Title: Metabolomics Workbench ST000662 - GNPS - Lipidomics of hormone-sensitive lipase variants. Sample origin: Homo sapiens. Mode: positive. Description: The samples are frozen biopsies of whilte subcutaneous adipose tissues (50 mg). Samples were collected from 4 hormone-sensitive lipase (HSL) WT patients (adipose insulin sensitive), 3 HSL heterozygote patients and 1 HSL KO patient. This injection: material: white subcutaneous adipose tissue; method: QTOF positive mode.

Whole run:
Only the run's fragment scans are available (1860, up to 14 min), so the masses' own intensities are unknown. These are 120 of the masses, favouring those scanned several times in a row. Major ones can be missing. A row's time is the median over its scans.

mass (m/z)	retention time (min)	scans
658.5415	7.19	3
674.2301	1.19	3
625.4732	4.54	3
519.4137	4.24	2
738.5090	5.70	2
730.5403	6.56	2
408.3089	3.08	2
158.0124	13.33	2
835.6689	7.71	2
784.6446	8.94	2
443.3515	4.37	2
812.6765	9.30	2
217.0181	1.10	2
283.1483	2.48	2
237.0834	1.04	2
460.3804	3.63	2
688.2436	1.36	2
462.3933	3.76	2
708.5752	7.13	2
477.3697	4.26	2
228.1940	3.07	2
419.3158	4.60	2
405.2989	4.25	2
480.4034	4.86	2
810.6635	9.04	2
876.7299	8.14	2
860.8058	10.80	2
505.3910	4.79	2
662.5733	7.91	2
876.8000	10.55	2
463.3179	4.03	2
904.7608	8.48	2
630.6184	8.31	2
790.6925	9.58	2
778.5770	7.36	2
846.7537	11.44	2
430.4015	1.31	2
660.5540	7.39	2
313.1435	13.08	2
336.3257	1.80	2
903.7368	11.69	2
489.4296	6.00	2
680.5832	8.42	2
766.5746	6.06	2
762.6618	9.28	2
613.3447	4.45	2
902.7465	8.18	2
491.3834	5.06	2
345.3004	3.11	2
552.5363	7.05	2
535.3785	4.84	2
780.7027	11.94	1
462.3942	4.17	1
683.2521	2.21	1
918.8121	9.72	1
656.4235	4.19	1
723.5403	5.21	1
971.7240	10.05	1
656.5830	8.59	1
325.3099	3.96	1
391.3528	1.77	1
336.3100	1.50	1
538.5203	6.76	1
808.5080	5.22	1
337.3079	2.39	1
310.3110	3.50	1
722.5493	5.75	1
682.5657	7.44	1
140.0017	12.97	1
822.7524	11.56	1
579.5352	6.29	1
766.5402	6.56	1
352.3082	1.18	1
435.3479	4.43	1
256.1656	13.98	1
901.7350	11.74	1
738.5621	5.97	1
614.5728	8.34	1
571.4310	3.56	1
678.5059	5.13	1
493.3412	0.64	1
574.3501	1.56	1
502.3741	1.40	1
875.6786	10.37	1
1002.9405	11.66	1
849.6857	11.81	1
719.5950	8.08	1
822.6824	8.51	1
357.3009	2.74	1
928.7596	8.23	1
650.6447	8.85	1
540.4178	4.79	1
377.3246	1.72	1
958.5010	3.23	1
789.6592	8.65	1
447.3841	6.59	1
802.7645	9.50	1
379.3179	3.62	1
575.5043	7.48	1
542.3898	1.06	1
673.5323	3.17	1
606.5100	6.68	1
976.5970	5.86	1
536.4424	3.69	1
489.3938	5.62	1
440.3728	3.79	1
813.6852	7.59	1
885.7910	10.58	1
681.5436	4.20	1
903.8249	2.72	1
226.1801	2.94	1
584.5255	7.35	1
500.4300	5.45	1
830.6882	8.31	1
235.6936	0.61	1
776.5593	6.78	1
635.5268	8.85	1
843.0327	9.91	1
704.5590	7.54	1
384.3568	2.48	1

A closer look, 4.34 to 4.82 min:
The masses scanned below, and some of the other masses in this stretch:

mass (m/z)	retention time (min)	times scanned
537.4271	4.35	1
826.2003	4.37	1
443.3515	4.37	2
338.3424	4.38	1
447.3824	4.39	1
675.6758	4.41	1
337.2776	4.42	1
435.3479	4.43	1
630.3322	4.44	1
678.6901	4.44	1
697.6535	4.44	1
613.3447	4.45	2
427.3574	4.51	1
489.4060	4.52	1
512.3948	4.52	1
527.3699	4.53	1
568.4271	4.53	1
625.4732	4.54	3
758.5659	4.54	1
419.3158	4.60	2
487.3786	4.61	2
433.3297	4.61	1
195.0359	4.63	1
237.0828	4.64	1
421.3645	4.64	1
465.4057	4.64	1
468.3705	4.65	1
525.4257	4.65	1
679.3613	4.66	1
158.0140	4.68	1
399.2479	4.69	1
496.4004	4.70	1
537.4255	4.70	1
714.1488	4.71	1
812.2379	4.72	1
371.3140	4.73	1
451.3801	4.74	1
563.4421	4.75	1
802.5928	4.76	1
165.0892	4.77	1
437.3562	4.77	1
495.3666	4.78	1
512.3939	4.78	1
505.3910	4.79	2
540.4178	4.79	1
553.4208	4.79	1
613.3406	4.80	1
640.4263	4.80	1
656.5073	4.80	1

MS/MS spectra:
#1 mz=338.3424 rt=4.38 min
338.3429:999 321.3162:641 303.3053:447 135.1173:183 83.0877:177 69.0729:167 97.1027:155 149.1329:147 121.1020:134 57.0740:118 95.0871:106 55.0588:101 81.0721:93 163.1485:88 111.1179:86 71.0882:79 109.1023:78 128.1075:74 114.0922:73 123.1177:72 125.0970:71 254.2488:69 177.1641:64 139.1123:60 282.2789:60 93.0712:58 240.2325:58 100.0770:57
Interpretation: Tentatively the lipid FA 22:1 amide (C22H43NO, [M+H]+).
Annotated peaks: 338.3429 C22H44NO+ (precursor); 321.3162 C22H41O+ (NH3 lost); 303.3053 C22H39+ (H2O + NH3 lost); 282.2789 C18H36NO+ (C4H8 lost); 254.2488 C16H32NO+ (C6H12 lost); 240.2325 C15H30NO+ (C7H14 lost); 177.1641 C13H21+; 163.1485 C12H19+; 149.1329 C11H17+; 139.1123 C9H15O+ (C13H29N lost); 135.1173 C10H15+; 128.1075 C7H14NO+; 125.0970 C8H13O+; 123.1177 C9H15+; 121.1020 C9H13+; 114.0922 C6H12NO+; 111.1179 C8H15+; 109.1023 C8H13+; 100.0770 C5H10NO+

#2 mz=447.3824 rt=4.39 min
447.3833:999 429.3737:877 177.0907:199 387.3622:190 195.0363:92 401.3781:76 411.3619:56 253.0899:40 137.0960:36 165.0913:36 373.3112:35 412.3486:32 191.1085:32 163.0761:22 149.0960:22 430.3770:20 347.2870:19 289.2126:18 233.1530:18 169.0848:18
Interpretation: Likely formula C29H50O3 ([M+H]+, ion C29H51O3+).
Annotated peaks: 447.3833 C29H51O3+ (precursor); 429.3737 C29H49O2+ (H2O lost); 411.3619 C29H47O+ (2 H2O lost); 401.3781 C28H49O+ (CH2O2 lost); 387.3622 C27H47O+ (C2H4O2 lost); 373.3112 C25H41O2+ (C4H10O lost); 177.0907 C11H13O2+; 165.0913 C10H13O2+; 137.0960 C9H13O+

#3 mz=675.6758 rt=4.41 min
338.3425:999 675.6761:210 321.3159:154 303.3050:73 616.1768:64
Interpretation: Comes out with scan 1, and the two masses fit one molecule, C22H43NO, as [M+H]+ there and [2M+H]+ here. The ion is then C44H87N2O2+.
Annotated peaks: 675.6761 C44H87N2O2+ (precursor); 338.3425 C22H44NO+; 321.3159 C22H41O+; 303.3050 C22H39+

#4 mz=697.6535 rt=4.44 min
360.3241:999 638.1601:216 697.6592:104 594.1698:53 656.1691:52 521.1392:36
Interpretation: Tentative composition C44H86N2NaO2+. Another ion of the same compound would help confirm this.
Annotated peaks: 697.6592 C44H86N2NaO2+ (precursor); 360.3241 C22H43NNaO+

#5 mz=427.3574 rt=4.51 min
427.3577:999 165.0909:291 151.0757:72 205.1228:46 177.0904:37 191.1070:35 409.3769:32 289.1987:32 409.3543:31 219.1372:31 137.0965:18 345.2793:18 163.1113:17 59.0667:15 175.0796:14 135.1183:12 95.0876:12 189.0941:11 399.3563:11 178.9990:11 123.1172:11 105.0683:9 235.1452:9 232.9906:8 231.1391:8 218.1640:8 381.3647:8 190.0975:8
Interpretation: The ion is C29H47O2+. Class: Prenol lipids.
Annotated peaks: 427.3577 C29H47O2+ (precursor); 345.2793 C23H37O2+ (C6H10 lost); 205.1228 C13H17O2+; 191.1070 C12H15O2+; 165.0909 C10H13O2+; 163.1113 C11H15O+; 151.0757 C9H11O2+; 137.0965 C9H13O+
Candidates for C29H46O2 [M+H]+, with the chance of each: CC(C)=CCCC(C)=CCCC(C)CCCC1(C)CCc2c(C)c(O)c(C)c(C)c2O1 0.29; CCCCCC=CCC=CCCCCCCCC1(C)CCc2cc(O)c(C)c(C)c2O1 0.05; C=CC(C(C)CCC=C(C)CCCC(C)C)C1(C)CCc2c(C)c(O)c(C)c(C)c2O1 0.03; none of these 0.63

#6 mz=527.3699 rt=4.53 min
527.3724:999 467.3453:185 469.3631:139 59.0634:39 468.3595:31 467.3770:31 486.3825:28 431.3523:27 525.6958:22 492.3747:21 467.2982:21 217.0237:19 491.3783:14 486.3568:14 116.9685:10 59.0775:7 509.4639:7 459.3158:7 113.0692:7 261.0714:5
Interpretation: Tentative composition C31H52NaO5+. Another ion of the same compound would help confirm this.

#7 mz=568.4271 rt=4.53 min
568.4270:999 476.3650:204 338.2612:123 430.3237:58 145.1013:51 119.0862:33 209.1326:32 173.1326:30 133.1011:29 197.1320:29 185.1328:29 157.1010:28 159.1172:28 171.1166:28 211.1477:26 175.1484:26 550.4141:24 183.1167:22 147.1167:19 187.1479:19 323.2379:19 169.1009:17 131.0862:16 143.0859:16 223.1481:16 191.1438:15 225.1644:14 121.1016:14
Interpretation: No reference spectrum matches. Tentative formulas, best first: C36H59NO2P+, score 0.23. Fragments with one fitting formula: 173.1326 C13H17+, 171.1166 C13H15+, 169.1009 C13H13+, 159.1172 C12H15+, 157.1010 C12H13+, 147.1167 C11H15+, 145.1013 C11H13+, 143.0859 C11H11+, 133.1011 C10H13+, 131.0862 C10H11+, 121.1016 C9H13+, 119.0862 C9H11+.

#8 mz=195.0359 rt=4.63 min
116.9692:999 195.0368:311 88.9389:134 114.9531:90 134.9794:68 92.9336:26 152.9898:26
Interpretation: Reads as inorganic or metal-containing ion.

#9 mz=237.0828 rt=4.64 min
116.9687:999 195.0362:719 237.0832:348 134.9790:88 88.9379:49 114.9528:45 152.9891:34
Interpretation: Reads as inorganic or metal-containing ion.

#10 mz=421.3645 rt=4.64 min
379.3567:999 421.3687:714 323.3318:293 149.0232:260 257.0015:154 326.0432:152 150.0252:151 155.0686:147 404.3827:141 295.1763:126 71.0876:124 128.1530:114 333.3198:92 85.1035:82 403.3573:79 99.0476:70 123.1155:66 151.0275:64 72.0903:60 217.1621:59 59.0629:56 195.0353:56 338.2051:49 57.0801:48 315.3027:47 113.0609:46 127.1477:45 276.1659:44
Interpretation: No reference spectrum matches. Tentative formulas, best first: C25H50NaO3+, score 0.09. Losses from the precursor: C2H2O to 379.3567.

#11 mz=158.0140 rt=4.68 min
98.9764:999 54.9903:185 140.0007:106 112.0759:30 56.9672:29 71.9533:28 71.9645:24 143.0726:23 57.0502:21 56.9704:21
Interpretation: Reads as inorganic or metal-containing ion.

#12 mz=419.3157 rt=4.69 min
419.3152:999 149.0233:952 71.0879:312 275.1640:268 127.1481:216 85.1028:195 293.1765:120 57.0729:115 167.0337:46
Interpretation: The ion is C26H43O4+.
Annotated peaks: 419.3152 C26H43O4+ (precursor); 293.1765 C17H25O4+ (C9H18 lost); 275.1640 C17H23O3+ (C9H20O lost); 167.0337 C8H7O4+; 149.0233 C8H5O3+; 127.1481 C9H19+

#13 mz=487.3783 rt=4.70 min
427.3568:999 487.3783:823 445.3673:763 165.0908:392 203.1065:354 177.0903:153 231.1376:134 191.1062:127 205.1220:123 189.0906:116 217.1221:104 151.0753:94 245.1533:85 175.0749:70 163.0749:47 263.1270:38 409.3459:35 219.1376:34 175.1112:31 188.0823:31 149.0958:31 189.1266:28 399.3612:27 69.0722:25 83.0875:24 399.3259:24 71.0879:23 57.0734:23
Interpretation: The ion is C31H51O4+. Class: Prenol lipids.
Annotated peaks: 487.3783 C31H51O4+ (precursor); 445.3673 C29H49O3+ (C2H2O lost); 427.3568 C29H47O2+ (C2H4O2 lost); 245.1533 C16H21O2+; 231.1376 C15H19O2+; 217.1221 C14H17O2+; 205.1220 C13H17O2+; 203.1065 C13H15O2+; 191.1062 C12H15O2+; 189.0906 C12H13O2+; 175.0749 C11H11O2+; 165.0908 C10H13O2+; 163.0749 C10H11O2+; 151.0753 C9H11O2+

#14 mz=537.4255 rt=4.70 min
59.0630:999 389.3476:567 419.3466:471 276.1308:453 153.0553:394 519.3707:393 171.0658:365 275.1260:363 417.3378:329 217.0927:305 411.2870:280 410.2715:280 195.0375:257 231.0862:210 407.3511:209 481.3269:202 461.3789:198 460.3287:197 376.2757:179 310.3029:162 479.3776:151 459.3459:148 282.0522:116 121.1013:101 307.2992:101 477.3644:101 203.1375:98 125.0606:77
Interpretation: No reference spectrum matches. No formula scored well. Fragments with one fitting formula: 153.0553 C8H9O3+, 125.0606 C7H9O2+, 121.1013 C9H13+.

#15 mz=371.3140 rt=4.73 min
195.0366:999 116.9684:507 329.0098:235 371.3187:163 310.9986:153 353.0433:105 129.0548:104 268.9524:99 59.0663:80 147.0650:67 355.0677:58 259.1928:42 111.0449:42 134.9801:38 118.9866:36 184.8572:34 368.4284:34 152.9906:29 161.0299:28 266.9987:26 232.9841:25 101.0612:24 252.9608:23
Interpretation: Tentative composition C22H43O4+. This spectrum alone may not be enough to confirm it. Much of the strong signal is not assigned to this ion.

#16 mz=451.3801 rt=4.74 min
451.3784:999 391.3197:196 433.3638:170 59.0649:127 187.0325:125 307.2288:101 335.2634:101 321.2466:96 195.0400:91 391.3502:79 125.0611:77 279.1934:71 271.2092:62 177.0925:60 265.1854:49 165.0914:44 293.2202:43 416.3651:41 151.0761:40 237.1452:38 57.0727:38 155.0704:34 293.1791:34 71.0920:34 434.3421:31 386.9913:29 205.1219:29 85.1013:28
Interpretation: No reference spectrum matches. No formula scored well. Fragments with one fitting formula: 85.1013 C6H13+.

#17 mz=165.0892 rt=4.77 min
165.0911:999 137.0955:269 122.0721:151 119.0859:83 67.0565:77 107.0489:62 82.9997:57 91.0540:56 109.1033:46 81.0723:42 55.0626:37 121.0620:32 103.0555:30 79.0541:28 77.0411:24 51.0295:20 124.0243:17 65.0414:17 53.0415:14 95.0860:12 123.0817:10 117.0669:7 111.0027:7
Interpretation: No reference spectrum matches. No formula scored well. Losses from the precursor: CO to 137.0955. Fragments with one fitting formula: 91.0540 C7H7+, 79.0541 C6H7+.

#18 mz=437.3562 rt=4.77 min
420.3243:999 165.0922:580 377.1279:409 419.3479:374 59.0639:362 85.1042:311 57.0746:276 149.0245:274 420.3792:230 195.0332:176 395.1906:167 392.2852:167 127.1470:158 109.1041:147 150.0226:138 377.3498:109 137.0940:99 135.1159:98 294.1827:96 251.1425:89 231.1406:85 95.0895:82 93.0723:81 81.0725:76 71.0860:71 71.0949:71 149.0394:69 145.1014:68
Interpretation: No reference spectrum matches. No formula scored well. Losses from the precursor: H2O to 419.3479. Fragments with one fitting formula: 165.0922 C10H13O2+, 145.1014 C11H13+, 71.0860 C5H11+.

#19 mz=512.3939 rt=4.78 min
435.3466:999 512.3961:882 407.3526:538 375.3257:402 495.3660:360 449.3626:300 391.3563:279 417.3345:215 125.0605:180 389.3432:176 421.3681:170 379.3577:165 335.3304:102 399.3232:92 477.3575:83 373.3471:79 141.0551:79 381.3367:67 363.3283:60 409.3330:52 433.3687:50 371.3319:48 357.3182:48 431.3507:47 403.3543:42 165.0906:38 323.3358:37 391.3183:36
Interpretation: Likely formula C29H50O6 ([M+NH4]+, ion C29H54NO6+).
Annotated peaks: 512.3961 C29H54NO6+ (precursor); 477.3575 C29H49O5+ (H2O + NH3 lost); 449.3626 C28H49O4+ (CH5NO2 lost); 435.3466 C27H47O4+ (C2H7NO2 lost); 433.3687 C28H49O3+ (CH5NO3 lost); 431.3507 C28H47O3+; 421.3681 C27H49O3+ (C2H5NO3 lost); 409.3330 C25H45O4+ (C4H9NO2 lost); 407.3526 C26H47O3+ (C3H7NO3 lost); 391.3563 C26H47O2+ (C3H7NO4 lost); 389.3432 C26H45O2+ (C3H9NO4 lost); 381.3367 C24H45O3+ (C5H9NO3 lost); 379.3577 C25H47O2+ (C4H7NO4 lost); 375.3257 C25H43O2+ (C4H11NO4 lost); 373.3471 C26H45O+ (C3H9NO5 lost); 371.3319 C26H43O+; 363.3283 C24H43O2+ (C5H11NO4 lost); 335.3304 C23H43O+ (C6H11NO5 lost); 141.0551 C7H9O3+; 125.0605 C7H9O2+

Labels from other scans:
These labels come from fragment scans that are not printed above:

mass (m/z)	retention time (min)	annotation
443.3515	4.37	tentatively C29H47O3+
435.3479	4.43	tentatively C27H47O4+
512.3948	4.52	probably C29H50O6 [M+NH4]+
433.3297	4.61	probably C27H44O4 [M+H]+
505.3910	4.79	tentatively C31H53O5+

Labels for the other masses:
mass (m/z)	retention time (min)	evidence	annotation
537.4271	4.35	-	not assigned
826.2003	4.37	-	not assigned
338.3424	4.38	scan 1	tentatively FA 22:1 amide, C22H43NO [M+H]+, usually a lab contaminant
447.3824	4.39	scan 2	probably C29H50O3 [M+H]+
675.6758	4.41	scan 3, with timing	probably [2M+H]+ of the molecule that gives 338.3424 (tentatively FA 22:1 amide), usually a lab contaminant
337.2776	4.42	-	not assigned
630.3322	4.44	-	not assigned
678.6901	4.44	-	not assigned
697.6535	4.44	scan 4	tentatively C44H86N2NaO2+
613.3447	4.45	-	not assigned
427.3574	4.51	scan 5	C29H47O2+
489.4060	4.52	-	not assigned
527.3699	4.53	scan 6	tentatively C31H52NaO5+
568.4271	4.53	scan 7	not assigned
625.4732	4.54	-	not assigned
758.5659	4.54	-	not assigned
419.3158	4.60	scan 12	C26H43O4+
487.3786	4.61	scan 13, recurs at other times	C31H51O4+ (perhaps background, or a peak's tail)
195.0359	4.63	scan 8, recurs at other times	probably an inorganic or metal-containing ion (perhaps background, or a peak's tail)
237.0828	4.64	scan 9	probably an inorganic or metal-containing ion
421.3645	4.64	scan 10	not assigned
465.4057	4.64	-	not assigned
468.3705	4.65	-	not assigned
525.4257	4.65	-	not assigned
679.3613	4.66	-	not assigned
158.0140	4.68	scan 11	probably an inorganic or metal-containing ion
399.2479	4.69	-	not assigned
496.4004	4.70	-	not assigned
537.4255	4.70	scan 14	not assigned
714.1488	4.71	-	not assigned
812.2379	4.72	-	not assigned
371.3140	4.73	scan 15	tentatively C22H43O4+ (the spectrum may be mixed)
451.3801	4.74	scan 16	not assigned
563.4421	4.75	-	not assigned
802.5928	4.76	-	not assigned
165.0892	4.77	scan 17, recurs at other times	not assigned (perhaps background, or a peak's tail)
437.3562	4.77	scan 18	not assigned
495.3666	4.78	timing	probably [M+H]+ of the molecule that gives 512.3939 (C29H50O6)
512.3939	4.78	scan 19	probably C29H50O6 [M+NH4]+
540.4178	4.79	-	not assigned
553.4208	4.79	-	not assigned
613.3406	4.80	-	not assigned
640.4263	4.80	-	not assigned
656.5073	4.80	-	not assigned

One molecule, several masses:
- At 4.38 min, 2 masses probably come from one molecule, tentatively FA 22:1 amide (C22H43NO), usually a lab contaminant: 338.3424 [M+H]+ and 675.6758 [2M+H]+.
- At 4.78 min, 2 masses probably come from one molecule, C29H50O6: 512.3939 [M+NH4]+ and 495.3666 [M+H]+.